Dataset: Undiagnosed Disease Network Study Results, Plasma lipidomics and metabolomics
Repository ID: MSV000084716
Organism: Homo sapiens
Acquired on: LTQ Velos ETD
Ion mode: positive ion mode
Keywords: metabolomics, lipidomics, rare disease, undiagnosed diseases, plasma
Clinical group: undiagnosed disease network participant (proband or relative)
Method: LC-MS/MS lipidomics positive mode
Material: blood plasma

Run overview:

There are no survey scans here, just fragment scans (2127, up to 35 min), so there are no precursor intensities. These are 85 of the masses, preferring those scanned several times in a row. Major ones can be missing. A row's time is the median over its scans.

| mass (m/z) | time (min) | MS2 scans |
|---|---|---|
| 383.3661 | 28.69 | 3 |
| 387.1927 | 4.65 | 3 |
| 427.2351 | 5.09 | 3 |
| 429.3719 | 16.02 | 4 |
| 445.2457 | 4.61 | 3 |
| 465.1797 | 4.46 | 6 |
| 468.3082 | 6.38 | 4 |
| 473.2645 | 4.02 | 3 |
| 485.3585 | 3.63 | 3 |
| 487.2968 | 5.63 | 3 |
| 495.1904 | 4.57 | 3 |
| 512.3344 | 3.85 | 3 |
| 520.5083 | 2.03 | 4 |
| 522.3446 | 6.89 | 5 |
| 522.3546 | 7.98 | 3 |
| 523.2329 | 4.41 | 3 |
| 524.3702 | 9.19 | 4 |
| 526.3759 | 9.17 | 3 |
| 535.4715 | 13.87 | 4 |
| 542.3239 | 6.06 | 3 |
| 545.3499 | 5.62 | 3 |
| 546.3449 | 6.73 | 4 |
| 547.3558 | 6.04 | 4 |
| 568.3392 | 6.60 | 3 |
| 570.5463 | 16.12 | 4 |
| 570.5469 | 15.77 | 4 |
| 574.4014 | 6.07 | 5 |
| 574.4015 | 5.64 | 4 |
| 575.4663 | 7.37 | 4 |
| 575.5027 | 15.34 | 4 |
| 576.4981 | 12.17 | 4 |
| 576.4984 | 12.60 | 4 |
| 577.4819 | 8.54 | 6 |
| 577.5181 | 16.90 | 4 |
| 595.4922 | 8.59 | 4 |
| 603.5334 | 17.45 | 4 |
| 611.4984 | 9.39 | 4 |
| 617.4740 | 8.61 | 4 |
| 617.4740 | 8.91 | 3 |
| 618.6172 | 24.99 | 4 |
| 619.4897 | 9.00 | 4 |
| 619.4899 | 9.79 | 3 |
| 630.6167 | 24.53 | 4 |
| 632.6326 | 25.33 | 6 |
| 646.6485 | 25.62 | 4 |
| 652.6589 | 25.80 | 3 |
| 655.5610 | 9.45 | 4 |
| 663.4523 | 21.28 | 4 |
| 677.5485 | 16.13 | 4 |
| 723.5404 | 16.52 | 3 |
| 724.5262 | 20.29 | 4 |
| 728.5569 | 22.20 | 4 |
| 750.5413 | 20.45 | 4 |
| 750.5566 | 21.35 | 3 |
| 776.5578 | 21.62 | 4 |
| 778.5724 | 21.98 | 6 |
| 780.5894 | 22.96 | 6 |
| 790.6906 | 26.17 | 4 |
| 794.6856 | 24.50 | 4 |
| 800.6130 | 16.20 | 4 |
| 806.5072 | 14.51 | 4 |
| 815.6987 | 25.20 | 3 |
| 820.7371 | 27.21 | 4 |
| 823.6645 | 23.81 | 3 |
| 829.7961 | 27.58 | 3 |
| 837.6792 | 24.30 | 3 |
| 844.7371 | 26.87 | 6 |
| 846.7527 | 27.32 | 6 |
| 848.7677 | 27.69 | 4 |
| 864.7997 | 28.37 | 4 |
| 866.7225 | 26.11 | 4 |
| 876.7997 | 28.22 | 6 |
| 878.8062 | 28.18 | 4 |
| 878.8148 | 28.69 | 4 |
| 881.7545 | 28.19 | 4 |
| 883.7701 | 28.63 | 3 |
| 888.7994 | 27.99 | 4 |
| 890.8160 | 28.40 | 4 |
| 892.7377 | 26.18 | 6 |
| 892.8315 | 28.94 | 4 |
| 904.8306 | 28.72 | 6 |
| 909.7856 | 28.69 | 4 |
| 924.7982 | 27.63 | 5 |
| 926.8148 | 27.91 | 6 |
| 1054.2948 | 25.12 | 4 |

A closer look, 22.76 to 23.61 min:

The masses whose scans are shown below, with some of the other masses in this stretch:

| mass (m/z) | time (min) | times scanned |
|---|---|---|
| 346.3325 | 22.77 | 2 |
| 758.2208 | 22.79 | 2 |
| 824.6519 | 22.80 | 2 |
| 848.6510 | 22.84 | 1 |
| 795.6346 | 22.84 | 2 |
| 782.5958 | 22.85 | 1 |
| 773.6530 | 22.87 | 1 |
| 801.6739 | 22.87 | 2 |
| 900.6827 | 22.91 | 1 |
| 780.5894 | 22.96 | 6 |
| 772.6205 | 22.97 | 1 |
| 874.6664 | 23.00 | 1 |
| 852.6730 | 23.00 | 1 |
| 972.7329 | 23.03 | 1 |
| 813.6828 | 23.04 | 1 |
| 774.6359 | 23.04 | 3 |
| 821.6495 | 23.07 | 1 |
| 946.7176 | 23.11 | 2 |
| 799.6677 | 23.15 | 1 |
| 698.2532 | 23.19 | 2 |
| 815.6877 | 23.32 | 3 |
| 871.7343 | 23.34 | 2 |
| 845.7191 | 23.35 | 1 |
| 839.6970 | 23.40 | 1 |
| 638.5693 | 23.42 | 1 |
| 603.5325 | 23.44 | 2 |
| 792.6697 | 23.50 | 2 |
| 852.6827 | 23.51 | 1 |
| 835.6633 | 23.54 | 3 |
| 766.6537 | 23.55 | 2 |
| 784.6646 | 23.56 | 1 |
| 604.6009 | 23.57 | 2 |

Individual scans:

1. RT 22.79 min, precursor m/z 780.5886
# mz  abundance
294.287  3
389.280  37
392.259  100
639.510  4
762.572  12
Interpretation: Tentative composition C45H83NO7P+. Class: Glycerophospholipids.

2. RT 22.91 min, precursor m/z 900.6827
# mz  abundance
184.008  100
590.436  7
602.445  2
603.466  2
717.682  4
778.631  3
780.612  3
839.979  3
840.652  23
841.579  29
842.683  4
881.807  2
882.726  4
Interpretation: Tentative composition C54H95NO7P+. This scan alone may not settle the call.

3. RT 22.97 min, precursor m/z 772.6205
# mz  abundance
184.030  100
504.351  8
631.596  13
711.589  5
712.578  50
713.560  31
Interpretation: Tentative composition C44H87NO7P+.

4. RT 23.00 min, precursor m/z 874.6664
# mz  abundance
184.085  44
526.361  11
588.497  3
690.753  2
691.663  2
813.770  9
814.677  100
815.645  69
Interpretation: Tentative composition C52H93NO7P+. This scan alone may not settle the call.

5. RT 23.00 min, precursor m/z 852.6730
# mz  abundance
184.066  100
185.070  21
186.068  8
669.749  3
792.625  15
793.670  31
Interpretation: Tentative composition C50H93NO7P+. The selected precursor is its M+2 isotope peak.

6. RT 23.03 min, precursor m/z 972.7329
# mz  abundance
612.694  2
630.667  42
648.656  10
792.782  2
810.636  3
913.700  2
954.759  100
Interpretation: Tentative composition C54H102NO13+. This scan alone may not settle the call. Some main peaks are unassigned, so the spectrum may be mixed.

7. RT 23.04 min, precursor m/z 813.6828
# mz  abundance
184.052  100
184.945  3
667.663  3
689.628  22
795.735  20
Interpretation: Tentative composition C47H94N2O6P+. Class: Sphingolipids.

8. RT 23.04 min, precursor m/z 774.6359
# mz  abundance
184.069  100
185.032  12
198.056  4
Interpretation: Tentative composition C44H89NO7P+.

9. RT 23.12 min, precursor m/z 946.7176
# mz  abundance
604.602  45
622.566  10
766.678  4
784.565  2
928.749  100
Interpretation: Composition C52H100NO13+; not identified further. This scan alone may not settle the call. Some main peaks are unassigned, so the spectrum may be mixed.

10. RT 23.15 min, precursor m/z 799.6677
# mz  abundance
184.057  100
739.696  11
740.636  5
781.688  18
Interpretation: Tentative composition C46H92N2O6P+. This scan alone may not settle the call. Some main peaks are unassigned, so the spectrum may be mixed.

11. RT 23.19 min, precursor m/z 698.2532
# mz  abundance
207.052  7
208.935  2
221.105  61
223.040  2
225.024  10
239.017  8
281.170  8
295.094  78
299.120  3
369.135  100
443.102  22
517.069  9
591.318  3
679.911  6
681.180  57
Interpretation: Likely siloxane background ion. This scan alone may not settle the call.

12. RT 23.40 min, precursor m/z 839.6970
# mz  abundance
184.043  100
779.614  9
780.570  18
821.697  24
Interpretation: Probably SM 44:3;O2, C49H95N2O6P, as [M+H]+. This scan alone may not settle the call.

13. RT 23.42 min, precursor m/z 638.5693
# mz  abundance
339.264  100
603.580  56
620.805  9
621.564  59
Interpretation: Likely inorganic or metal-containing ion.

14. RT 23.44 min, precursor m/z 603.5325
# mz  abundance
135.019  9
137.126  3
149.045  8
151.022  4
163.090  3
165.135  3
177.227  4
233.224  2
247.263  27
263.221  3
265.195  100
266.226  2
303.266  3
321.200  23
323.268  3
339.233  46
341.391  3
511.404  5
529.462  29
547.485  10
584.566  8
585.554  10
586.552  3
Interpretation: Likely formula C39H72O5 ([M+H-H2O]+, ion C39H71O4+). Class: Glycerolipids. This scan alone may not settle the call.

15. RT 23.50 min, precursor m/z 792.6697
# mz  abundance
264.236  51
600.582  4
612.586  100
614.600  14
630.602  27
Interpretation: Probably HexCer 42:2;O2, C48H91NO8, as [M+H-H2O]+. This scan alone may not settle the call.

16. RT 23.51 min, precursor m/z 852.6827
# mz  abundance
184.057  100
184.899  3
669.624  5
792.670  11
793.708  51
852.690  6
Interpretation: Tentative composition C50H95NO7P+. This scan alone may not settle the call.

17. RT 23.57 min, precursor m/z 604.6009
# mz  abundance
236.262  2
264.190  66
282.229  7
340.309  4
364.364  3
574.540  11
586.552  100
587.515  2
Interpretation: Composition C40H78NO2+; not identified further. This scan alone may not settle the call. Some main peaks are unassigned, so the spectrum may be mixed.

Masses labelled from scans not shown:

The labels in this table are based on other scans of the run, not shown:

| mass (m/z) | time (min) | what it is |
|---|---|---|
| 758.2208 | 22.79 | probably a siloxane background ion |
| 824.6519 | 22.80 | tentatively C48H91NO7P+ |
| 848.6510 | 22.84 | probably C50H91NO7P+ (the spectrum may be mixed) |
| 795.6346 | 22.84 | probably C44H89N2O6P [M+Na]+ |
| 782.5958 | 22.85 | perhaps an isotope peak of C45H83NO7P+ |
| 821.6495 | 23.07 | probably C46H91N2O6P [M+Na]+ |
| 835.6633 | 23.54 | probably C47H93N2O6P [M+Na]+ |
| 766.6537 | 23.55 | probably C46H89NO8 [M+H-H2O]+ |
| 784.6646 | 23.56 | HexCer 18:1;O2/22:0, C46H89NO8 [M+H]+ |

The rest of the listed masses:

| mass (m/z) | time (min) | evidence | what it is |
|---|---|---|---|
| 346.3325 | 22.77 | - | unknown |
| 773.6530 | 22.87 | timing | probably [M+H]+ of the molecule that gives 795.6346 (C44H89N2O6P) |
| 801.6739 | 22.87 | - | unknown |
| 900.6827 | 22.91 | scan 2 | tentatively C54H95NO7P+ |
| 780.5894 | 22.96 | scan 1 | tentatively C45H83NO7P+ |
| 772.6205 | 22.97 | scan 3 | tentatively C44H87NO7P+ |
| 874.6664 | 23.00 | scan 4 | tentatively C52H93NO7P+ |
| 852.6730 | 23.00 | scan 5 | perhaps an isotope peak of C50H93NO7P+ |
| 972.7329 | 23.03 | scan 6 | tentatively C54H102NO13+ (the spectrum may be mixed) |
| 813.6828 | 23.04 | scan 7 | tentatively C47H94N2O6P+ |
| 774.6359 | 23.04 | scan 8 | tentatively C44H89NO7P+ |
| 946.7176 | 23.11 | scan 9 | probably C52H100NO13+ (the spectrum may be mixed) |
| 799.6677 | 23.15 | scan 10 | tentatively C46H92N2O6P+ (the spectrum may be mixed) |
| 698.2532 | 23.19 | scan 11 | probably a siloxane background ion |
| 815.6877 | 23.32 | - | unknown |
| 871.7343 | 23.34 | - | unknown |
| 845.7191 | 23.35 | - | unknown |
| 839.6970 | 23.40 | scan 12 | likely SM 44:3;O2, C49H95N2O6P [M+H]+ |
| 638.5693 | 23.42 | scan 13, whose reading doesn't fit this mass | unknown |
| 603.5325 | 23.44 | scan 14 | probably C39H72O5 [M+H-H2O]+ |
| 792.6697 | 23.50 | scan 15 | likely HexCer 42:2;O2, C48H91NO8 [M+H-H2O]+ |
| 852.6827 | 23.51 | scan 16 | tentatively C50H95NO7P+ |
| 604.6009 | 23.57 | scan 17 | probably C40H78NO2+ (the spectrum may be mixed) |

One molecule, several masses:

- At 22.84 min, 2 masses probably come from one molecule, C44H89N2O6P: 795.6346 [M+Na]+ and 773.6530 [M+H]+.